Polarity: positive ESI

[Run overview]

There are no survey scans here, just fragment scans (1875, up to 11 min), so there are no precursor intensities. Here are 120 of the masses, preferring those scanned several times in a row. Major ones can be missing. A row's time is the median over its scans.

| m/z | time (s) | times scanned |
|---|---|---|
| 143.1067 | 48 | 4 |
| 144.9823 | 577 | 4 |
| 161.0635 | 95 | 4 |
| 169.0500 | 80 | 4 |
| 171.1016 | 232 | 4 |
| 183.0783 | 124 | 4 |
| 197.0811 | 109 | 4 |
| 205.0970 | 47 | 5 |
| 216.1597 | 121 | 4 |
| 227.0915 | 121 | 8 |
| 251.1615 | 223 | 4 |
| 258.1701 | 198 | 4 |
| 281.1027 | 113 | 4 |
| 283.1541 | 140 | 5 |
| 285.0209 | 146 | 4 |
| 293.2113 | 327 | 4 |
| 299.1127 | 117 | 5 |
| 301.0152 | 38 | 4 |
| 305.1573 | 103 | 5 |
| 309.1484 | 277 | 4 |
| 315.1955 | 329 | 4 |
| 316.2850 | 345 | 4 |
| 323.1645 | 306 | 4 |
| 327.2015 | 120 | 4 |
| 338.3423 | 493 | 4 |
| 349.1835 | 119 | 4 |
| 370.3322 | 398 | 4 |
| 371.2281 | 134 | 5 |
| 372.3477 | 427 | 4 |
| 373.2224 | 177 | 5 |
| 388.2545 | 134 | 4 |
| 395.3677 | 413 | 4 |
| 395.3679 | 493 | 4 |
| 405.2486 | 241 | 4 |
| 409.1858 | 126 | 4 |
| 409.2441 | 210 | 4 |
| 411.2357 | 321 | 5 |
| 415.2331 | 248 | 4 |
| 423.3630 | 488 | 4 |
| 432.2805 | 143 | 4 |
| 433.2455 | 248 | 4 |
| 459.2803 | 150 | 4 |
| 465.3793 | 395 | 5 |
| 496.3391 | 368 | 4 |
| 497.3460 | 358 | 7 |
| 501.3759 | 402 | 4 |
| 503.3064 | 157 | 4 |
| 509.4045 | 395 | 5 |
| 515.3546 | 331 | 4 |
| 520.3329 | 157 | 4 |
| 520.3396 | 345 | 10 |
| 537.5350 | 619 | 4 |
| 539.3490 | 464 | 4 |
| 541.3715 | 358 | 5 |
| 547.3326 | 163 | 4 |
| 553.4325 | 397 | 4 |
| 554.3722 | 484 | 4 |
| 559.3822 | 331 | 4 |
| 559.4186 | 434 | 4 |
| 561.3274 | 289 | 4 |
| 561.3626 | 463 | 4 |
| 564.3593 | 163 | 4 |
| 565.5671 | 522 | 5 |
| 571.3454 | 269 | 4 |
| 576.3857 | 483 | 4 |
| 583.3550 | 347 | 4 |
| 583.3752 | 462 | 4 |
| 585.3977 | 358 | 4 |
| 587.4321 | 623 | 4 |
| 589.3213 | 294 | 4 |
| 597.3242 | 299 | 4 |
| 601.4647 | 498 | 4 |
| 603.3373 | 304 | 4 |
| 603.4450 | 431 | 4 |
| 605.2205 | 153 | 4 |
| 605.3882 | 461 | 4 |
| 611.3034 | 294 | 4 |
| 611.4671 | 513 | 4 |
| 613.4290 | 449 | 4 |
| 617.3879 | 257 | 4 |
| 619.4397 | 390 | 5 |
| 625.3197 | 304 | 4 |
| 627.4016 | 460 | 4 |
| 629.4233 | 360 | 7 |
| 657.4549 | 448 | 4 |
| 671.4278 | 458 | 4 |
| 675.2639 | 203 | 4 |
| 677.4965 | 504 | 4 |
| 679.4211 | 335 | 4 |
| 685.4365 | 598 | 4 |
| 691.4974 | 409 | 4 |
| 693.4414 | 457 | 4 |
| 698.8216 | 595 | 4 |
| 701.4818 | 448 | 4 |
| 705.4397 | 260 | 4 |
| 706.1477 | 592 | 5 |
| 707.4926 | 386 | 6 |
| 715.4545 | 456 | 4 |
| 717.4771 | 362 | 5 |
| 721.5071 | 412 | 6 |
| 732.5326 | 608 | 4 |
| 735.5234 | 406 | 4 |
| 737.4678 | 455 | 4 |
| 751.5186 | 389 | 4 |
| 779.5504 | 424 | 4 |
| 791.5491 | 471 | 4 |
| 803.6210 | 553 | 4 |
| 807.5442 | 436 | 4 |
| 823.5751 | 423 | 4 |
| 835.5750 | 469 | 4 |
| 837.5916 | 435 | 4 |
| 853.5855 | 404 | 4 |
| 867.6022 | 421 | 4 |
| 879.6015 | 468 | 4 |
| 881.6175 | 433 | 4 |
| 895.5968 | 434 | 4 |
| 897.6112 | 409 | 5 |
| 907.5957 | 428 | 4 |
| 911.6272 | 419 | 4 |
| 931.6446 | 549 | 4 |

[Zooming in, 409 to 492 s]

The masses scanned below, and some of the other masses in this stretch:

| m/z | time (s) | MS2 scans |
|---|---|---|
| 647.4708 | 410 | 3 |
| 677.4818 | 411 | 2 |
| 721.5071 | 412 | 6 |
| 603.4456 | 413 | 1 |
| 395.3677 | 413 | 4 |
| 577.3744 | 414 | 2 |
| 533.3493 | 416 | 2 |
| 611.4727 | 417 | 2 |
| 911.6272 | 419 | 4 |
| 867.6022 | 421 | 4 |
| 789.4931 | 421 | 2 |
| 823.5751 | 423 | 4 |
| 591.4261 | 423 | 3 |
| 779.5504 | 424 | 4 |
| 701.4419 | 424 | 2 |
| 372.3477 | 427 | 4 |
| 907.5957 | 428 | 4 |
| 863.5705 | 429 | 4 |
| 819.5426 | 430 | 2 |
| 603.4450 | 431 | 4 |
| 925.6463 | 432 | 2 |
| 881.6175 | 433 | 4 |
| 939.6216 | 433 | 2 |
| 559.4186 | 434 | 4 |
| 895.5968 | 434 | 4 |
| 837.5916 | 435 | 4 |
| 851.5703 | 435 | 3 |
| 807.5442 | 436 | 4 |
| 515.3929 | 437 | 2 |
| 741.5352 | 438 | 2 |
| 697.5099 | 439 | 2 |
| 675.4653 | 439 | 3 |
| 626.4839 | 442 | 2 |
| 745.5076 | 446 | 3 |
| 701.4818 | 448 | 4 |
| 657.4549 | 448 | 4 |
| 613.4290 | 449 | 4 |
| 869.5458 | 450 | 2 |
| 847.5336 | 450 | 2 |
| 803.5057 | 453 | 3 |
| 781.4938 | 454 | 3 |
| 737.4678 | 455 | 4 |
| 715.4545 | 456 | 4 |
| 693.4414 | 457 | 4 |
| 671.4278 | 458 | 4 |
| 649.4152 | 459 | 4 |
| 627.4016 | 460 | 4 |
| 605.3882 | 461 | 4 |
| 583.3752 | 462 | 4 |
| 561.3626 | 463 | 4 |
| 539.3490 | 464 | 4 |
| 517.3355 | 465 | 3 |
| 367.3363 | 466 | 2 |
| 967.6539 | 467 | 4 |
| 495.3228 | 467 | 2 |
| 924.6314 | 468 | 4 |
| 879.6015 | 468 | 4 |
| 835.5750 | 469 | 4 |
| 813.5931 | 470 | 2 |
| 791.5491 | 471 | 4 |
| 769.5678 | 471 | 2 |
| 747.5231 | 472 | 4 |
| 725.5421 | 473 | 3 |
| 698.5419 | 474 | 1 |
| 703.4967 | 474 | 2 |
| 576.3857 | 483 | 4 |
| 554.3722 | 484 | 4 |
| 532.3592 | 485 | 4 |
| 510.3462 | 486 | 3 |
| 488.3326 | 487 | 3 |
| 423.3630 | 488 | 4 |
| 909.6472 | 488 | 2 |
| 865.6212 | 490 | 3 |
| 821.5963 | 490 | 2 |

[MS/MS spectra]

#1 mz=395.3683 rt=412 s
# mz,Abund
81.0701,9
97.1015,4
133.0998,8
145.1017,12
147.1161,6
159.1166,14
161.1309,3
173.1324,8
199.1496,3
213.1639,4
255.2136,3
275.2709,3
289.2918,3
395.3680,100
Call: Ion formula probably C29H47+. Estimated probability 0.88. Likely class: Steroids and steroid derivatives.
Assigned peaks: 81.0701 C6H9+; 97.1015 C7H13+; 145.1017 C11H13+; 147.1161 C11H15+; 159.1166 C12H15+; 173.1324 C13H17+; 213.1639 C16H21+; 395.3680 C29H47+ precursor
Ranked candidates: Ikshusterol, CCC(CCC(C)C1CCC2C3C(O)C=C4CC(O)CCC4(C)C3CCC12C)C(C)C as [M+H-2H2O]+, p=19%; Stigmast-4-ene-3,6-diol, CCC(CCC(C)C1CCC2C3CC(O)C4=CC(O)CCC4(C)C3CCC12C)C(C)C as [M+H-2H2O]+, p=4%; CCC(CCC(C)C1CCC2C3C=CC4=CC=CCC4(C)C3CCC12C)C(C)C as [M+H]+, p=4%; not listed, p=73%

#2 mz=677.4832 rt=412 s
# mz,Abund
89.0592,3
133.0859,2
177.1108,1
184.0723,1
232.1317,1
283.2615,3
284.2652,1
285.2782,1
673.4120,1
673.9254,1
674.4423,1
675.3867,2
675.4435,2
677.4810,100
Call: Ion formula probably C34H70NaO11+. This ion alone may not settle the call.

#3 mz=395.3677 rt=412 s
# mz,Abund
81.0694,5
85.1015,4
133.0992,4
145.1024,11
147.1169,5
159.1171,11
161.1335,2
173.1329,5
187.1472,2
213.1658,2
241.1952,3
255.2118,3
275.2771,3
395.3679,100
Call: The ion is C29H47+. This scan alone may not settle the call. Estimated probability 0.95.
Assigned peaks: 81.0694 C6H9+; 85.1015 C6H13+; 147.1169 C11H15+; 159.1171 C12H15+; 161.1335 C12H17+; 173.1329 C13H17+; 187.1472 C14H19+; 241.1952 C18H25+; 255.2118 C19H27+; 395.3679 C29H47+ precursor

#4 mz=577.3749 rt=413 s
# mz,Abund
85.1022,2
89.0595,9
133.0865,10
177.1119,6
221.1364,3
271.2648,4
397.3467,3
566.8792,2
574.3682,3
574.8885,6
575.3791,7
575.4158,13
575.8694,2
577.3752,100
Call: Ion formula probably C33H53O8+. This scan alone may not settle the call.

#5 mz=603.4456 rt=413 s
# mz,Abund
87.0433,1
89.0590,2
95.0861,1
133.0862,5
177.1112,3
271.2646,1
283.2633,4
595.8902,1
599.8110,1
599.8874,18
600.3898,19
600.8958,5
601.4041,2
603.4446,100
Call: Low-mass fragments fit 133.0862 C6H13O3+, 89.0590 C4H9O2+, 87.0433 C4H7O2+. Possible markers: 133.0862 (polyethylene glycol unit).

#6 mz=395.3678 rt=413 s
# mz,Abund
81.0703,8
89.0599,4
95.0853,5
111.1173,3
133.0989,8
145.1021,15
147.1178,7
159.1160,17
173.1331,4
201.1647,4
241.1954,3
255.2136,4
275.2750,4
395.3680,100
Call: The ion is C29H47+. This scan alone may not settle the call. Estimated probability 0.93.
Assigned peaks: 81.0703 C6H9+; 95.0853 C7H11+; 111.1173 C8H15+; 145.1021 C11H13+; 147.1178 C11H15+; 159.1160 C12H15+; 173.1331 C13H17+; 201.1647 C15H21+; 241.1954 C18H25+; 395.3680 C29H47+ precursor

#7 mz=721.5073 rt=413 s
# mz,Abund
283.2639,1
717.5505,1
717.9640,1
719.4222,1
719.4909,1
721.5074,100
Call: Ion formula probably C36H74NaO12+. This ion alone may not settle the call.

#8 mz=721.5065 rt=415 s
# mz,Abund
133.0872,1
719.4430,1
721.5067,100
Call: Ion formula probably C36H74NaO12+. This ion alone may not settle the call.

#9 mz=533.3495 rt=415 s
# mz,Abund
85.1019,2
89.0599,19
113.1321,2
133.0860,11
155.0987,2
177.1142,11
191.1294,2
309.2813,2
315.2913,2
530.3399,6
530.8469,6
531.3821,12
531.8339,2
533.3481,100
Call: Low-mass fragments fit 133.0860 C6H13O3+, 113.1321 C8H17+, 89.0599 C4H9O2+, 85.1019 C6H13+. Possible markers: 133.0860 (polyethylene glycol unit), 89.0599 (polyethylene glycol unit).

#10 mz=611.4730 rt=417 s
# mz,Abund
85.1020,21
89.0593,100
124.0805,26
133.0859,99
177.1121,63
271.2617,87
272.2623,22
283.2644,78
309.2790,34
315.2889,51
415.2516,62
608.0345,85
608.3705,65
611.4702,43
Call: Ion formula probably C32H67O10+. This scan alone may not settle the call.

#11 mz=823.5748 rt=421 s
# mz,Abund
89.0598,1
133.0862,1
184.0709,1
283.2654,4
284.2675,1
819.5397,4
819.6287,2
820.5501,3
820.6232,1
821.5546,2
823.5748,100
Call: Low-mass fragments fit 133.0862 C6H13O3+, 89.0598 C4H9O2+. Possible markers: 89.0598 (polyethylene glycol unit).

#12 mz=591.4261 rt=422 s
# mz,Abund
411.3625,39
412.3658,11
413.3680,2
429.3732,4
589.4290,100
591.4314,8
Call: Likely formula C35H58O7 ([M+H]+, ion C35H59O7+). Some main peaks are unassigned, so the spectrum may be mixed.

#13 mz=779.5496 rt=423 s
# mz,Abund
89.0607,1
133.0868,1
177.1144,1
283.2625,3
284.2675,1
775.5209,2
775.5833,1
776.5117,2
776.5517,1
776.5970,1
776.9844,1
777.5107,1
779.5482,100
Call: Ion formula probably C39H80NaO13+. This ion alone may not settle the call.

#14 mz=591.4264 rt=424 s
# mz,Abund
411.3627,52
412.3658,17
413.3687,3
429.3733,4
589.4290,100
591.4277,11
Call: Likely formula C35H58O7 ([M+H]+, ion C35H59O7+). Some main peaks are unassigned, so the spectrum may be mixed.

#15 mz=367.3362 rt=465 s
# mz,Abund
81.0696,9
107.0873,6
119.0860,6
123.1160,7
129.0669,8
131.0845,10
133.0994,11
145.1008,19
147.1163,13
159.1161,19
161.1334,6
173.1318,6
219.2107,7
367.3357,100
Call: The ion is C27H43+. Estimated probability 0.99. Likely class: Steroids and steroid derivatives.
Assigned peaks: 81.0696 C6H9+; 119.0860 C9H11+; 123.1160 C9H15+; 145.1008 C11H13+; 147.1163 C11H15+; 159.1161 C12H15+; 161.1334 C12H17+; 173.1318 C13H17+; 219.2107 C16H27+; 367.3357 C27H43+ precursor
Ranked candidates: CC(C)=CCCC(C)C1CCC2C3CC=C4C=CCCC4(C)C3CCC12C as [M+H]+, p=20%; CC(C)CCCC(C)C1CCC2C3C=CC4=CC=CCC4(C)C3CCC12C as [M+H]+, p=4%; C=C(CC)C(C)CC1CCC2C3CC=C4C=C(C)CCC4(C)C3CCC12C as [M+H]+, p=4%; 20S-Hydroxycholesterol, CC(C)CCCC(C)(O)C1CCC2C3CC=C4CC(O)CCC4(C)C3CCC21C as [M+H-2H2O]+, p=4%; not listed, p=68%

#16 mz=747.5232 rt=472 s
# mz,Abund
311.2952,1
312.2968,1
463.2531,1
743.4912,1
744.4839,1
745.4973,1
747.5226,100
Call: Ion formula probably C38H76NaO12+. This scan alone may not settle the call.

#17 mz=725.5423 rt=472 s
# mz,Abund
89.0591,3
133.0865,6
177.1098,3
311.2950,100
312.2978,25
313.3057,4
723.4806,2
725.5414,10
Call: Ion formula probably C38H77O12+. This ion alone may not settle the call. Estimated probability 0.75.
Assigned peaks: 133.0865 C6H13O3+; 311.2950 C20H39O2+; 725.5414 C38H77O12+ precursor

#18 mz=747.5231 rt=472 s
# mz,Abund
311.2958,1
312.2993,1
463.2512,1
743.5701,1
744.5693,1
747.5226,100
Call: [M+Na]+ of C38H76O12; a weak lead is CCCCCCCCCCCCCCCCCC(=O)OCCOCCOCCOCCOCCOCCOCCOCCOCCOCCO or something close to it.

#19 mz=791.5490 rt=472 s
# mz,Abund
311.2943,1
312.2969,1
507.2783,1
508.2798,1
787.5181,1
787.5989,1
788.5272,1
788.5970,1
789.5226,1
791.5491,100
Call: The ion is C40H80NaO13+. This ion alone may not settle the call.

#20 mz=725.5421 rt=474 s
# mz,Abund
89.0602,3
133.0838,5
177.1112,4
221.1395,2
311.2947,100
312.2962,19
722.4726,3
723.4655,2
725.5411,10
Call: Appears at about the same time as scan 18, and the two masses fit one molecule, C38H76O12, as [M+Na]+ there and [M+H]+ here. The ion is then C38H77O12+.
Assigned peaks: 311.2947 C20H39O2+; 725.5411 C38H77O12+ precursor

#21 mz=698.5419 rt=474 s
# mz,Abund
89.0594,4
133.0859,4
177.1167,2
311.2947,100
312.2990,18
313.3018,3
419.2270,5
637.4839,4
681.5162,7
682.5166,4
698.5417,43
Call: Likely CCCCCCCCCCCCCCCCCC(=O)OCCOCCOCCOCCOCCOCCOCCOCCOCCO or a close isomer (C36H72O11, [M+NH4]+). Estimated probability 0.70. Likely class: Fatty Acyls.
Assigned peaks: 311.2947 C20H39O2+; 681.5162 C36H73O11+ (NH3 lost); 698.5417 C36H76NO11+ precursor

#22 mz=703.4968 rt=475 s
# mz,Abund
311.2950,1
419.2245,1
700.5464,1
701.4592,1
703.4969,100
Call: Elutes with scan 21, and together they fit one molecule, C36H72O11, as [M+NH4]+ there and [M+Na]+ here. That would make the ion C36H72NaO11+.
Assigned peaks: 311.2950 C20H39O2+; 419.2245 C18H36NaO9+; 703.4969 C36H72NaO11+ precursor
Ranked candidates for C36H72O11 [M+Na]+: CCCCCCCCCCCCCCCCCC(=O)OCCOCCOCCOCCOCCOCCOCCOCCOCCO, p=32%; not listed, p=68%

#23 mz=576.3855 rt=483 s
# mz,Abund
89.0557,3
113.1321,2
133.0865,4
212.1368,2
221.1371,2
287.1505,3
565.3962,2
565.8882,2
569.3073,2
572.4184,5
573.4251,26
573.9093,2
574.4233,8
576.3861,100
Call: Low-mass fragments fit 133.0865 C6H13O3+, 113.1321 C8H17+. Possible markers: 133.0865 (polyethylene glycol unit).

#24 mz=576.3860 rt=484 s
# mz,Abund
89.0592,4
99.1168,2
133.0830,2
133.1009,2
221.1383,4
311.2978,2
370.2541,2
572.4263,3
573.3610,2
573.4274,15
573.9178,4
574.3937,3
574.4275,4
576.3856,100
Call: Low-mass fragments fit 133.1009 C10H13+, 99.1168 C7H15+, 89.0592 C4H9O2+. Possible markers: 89.0592 (polyethylene glycol unit).

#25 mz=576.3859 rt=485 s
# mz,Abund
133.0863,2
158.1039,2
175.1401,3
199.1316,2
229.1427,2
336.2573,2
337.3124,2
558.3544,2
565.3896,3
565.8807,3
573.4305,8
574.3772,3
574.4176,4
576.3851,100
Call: Low-mass fragments fit 133.0863 C6H13O3+. Possible markers: 133.0863 (polyethylene glycol unit).

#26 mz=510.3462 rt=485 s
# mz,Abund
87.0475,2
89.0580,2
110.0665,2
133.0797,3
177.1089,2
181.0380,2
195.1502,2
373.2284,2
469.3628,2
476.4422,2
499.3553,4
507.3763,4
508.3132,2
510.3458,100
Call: Ion formula probably C25H54NO5P2+. This scan alone may not settle the call.

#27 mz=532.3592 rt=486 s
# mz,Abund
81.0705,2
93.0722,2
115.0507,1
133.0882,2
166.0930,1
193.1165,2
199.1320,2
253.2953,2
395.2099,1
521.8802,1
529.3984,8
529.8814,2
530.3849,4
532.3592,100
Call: Low-mass fragments fit 115.0507 C4H7N2O2+, 81.0705 C6H9+.

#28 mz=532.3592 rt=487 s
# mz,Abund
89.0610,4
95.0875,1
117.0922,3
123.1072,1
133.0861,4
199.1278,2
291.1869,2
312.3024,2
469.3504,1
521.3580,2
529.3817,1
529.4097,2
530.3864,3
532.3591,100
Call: Low-mass fragments fit 133.0861 C6H13O3+. Possible markers: 133.0861 (polyethylene glycol unit).

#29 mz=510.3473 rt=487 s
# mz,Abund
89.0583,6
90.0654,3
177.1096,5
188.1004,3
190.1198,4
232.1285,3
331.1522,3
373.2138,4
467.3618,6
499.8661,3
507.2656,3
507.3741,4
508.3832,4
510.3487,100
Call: Ion formula probably C25H54NO5P2+. This scan alone may not settle the call.

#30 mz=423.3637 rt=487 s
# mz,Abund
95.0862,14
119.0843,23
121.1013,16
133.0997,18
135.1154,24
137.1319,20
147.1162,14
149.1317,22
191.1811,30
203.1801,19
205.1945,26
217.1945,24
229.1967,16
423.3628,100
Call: The ion is C30H47O+. This scan alone may not settle the call.

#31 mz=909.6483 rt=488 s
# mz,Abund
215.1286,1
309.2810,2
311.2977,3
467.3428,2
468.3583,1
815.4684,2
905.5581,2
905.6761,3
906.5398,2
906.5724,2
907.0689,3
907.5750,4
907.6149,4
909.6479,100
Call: Ion formula probably C46H94NaO15+. This ion alone may not settle the call.

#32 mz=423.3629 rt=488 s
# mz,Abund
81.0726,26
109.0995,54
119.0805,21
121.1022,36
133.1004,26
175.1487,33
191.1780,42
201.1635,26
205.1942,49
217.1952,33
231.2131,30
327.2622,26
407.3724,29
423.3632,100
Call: Ion formula probably C30H47O+.

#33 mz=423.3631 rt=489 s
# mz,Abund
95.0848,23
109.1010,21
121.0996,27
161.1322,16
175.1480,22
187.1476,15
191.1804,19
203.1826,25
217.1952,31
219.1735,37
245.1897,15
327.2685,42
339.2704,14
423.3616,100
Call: Likely formula C30H46O ([M+H]+, ion C30H47O+). Estimated probability 0.80.
Assigned peaks: 95.0848 C7H11+; 109.1010 C8H13+; 161.1322 C12H17+; 175.1480 C13H19+; 187.1476 C14H19+; 191.1804 C14H23+; 217.1952 C16H25+; 219.1735 C15H23O+; 245.1897 C17H25O+; 327.2685 C23H35O+ (C7H12 lost); 423.3616 C30H47O+ precursor

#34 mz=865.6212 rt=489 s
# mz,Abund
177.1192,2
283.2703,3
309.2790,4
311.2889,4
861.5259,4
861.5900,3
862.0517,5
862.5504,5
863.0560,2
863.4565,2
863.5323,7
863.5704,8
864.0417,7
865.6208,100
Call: Ion formula probably C44H90NaO14+. This ion alone may not settle the call.

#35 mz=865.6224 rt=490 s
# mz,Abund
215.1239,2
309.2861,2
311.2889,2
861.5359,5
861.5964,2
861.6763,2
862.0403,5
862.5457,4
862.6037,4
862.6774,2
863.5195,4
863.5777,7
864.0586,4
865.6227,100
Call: Ion formula probably C44H90NaO14+. This ion alone may not settle the call.

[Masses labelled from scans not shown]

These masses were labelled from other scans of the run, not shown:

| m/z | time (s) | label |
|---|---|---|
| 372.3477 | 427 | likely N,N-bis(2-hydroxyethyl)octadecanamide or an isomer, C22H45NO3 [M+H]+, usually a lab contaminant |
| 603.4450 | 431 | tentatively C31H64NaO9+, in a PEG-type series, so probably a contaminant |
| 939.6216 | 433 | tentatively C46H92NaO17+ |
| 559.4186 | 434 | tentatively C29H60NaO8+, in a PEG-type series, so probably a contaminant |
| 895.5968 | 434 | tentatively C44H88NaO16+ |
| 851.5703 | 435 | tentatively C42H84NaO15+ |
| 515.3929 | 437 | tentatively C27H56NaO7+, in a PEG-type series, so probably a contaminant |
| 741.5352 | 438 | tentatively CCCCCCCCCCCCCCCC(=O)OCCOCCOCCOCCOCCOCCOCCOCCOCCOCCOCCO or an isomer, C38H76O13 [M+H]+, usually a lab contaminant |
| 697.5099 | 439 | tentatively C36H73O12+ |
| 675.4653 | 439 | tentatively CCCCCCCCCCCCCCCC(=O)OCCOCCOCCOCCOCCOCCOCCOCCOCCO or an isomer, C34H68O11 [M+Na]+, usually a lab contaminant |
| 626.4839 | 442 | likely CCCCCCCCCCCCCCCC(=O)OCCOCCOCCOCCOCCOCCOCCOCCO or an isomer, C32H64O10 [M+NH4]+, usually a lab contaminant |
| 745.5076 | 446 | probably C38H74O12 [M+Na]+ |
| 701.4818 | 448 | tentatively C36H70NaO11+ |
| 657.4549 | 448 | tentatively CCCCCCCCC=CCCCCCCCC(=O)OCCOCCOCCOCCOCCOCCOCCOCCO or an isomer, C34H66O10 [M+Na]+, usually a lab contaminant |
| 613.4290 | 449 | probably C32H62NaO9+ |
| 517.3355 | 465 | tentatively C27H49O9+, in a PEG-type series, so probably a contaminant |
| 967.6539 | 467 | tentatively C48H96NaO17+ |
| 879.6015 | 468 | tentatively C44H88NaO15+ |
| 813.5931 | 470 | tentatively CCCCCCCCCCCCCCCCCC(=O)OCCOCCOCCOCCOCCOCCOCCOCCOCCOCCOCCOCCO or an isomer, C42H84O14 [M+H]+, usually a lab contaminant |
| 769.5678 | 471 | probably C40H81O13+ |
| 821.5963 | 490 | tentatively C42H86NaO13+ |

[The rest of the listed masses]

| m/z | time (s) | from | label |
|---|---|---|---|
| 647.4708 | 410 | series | probably a PEG-type polymer or detergent, one of a series with steps of C2H4O |
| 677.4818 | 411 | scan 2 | tentatively C34H70NaO11+ |
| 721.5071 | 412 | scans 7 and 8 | tentatively C36H74NaO12+ |
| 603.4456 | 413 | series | probably a PEG-type polymer or detergent, one of a series with steps of C2H4O |
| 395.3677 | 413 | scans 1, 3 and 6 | tentatively C29H47+ |
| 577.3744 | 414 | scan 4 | tentatively C33H53O8+ |
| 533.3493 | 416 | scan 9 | unknown |
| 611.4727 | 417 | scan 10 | tentatively C32H67O10+ |
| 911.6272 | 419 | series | probably a PEG-type polymer or detergent, one of a series with steps of C2H4O |
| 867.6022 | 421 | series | probably a PEG-type polymer or detergent, one of a series with steps of C2H4O |
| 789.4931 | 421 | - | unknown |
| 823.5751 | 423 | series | probably a PEG-type polymer or detergent, one of a series with steps of C2H4O |
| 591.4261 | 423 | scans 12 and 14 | probably C35H58O7 [M+H]+ (the spectrum may be mixed) |
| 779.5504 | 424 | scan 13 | tentatively C39H80NaO13+, in a PEG-type series, so probably a contaminant |
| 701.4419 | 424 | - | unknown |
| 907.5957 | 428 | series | probably a PEG-type polymer or detergent, one of a series with steps of C2H4O |
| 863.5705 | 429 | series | probably a PEG-type polymer or detergent, one of a series with steps of C2H4O |
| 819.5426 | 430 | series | probably a PEG-type polymer or detergent, one of a series with steps of C2H4O |
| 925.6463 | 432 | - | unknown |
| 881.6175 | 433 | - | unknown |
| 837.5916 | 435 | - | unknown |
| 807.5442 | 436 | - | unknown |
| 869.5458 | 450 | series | probably a PEG-type polymer or detergent, one of a series with steps of C2H4O |
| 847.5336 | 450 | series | probably a PEG-type polymer or detergent, one of a series with steps of C2H4O |
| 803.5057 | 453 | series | probably a PEG-type polymer or detergent, one of a series with steps of C2H4O |
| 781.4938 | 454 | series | probably a PEG-type polymer or detergent, one of a series with steps of C2H4O |
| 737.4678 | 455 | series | probably a PEG-type polymer or detergent, one of a series with steps of C2H4O |
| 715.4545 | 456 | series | probably a PEG-type polymer or detergent, one of a series with steps of C2H4O |
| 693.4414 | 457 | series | probably a PEG-type polymer or detergent, one of a series with steps of C2H4O |
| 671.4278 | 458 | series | probably a PEG-type polymer or detergent, one of a series with steps of C2H4O |
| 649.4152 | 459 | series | probably a PEG-type polymer or detergent, one of a series with steps of C2H4O |
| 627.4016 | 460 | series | probably a PEG-type polymer or detergent, one of a series with steps of C2H4O |
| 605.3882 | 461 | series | probably a PEG-type polymer or detergent, one of a series with steps of C2H4O |
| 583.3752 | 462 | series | probably a PEG-type polymer or detergent, one of a series with steps of C2H4O |
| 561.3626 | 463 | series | probably a PEG-type polymer or detergent, one of a series with steps of C2H4O |
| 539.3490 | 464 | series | probably a PEG-type polymer or detergent, one of a series with steps of C2H4O |
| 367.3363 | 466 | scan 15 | C27H43+ |
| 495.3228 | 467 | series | probably a PEG-type polymer or detergent, one of a series with steps of C2H4O |
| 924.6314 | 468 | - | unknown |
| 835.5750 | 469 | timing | probably [M+Na]+ of the molecule that gives 813.5931 (C42H84O14), usually a lab contaminant |
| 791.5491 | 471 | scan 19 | probably C40H80NaO13+ |
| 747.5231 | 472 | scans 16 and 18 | tentatively CCCCCCCCCCCCCCCCCC(=O)OCCOCCOCCOCCOCCOCCOCCOCCOCCOCCO or an isomer, C38H76O12 [M+Na]+, usually a lab contaminant |
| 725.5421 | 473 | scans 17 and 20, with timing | probably [M+H]+ of the molecule that gives 747.5231 (C38H76O12), usually a lab contaminant |
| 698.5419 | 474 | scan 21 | likely CCCCCCCCCCCCCCCCCC(=O)OCCOCCOCCOCCOCCOCCOCCOCCOCCO or an isomer, C36H72O11 [M+NH4]+, usually a lab contaminant |
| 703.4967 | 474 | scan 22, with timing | probably [M+Na]+ of the molecule that gives 698.5419 (C36H72O11), usually a lab contaminant |
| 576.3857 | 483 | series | probably a PEG-type polymer or detergent, one of a series with steps of C2H4O |
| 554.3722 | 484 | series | probably a PEG-type polymer or detergent, one of a series with steps of C2H4O |
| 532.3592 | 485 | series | probably a PEG-type polymer or detergent, one of a series with steps of C2H4O |
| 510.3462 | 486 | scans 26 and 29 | tentatively C25H54NO5P2+, in a PEG-type series, so probably a contaminant |
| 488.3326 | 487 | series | probably a PEG-type polymer or detergent, one of a series with steps of C2H4O |
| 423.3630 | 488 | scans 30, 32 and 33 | probably C30H46O [M+H]+ |
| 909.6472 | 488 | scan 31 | tentatively C46H94NaO15+ |
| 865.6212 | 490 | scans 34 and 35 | tentatively C44H90NaO14+ |

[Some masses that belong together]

- At 470 s, 2 masses probably come from one molecule, tentatively CCCCCCCCCCCCCCCCCC(=O)OCCOCCOCCOCCOCCOCCOCCOCCOCCOCCOCCOCCO or an isomer (C42H84O14), usually a lab contaminant: 813.5931 [M+H]+ and 835.5750 [M+Na]+.
- At 472 s, 2 masses probably come from one molecule, tentatively CCCCCCCCCCCCCCCCCC(=O)OCCOCCOCCOCCOCCOCCOCCOCCOCCOCCO or an isomer (C38H76O12), usually a lab contaminant: 747.5231 [M+Na]+ and 725.5421 [M+H]+.
- At 474 s, 2 masses probably come from one molecule, likely CCCCCCCCCCCCCCCCCC(=O)OCCOCCOCCOCCOCCOCCOCCOCCOCCO or an isomer (C36H72O11), usually a lab contaminant: 698.5419 [M+NH4]+ and 703.4967 [M+Na]+.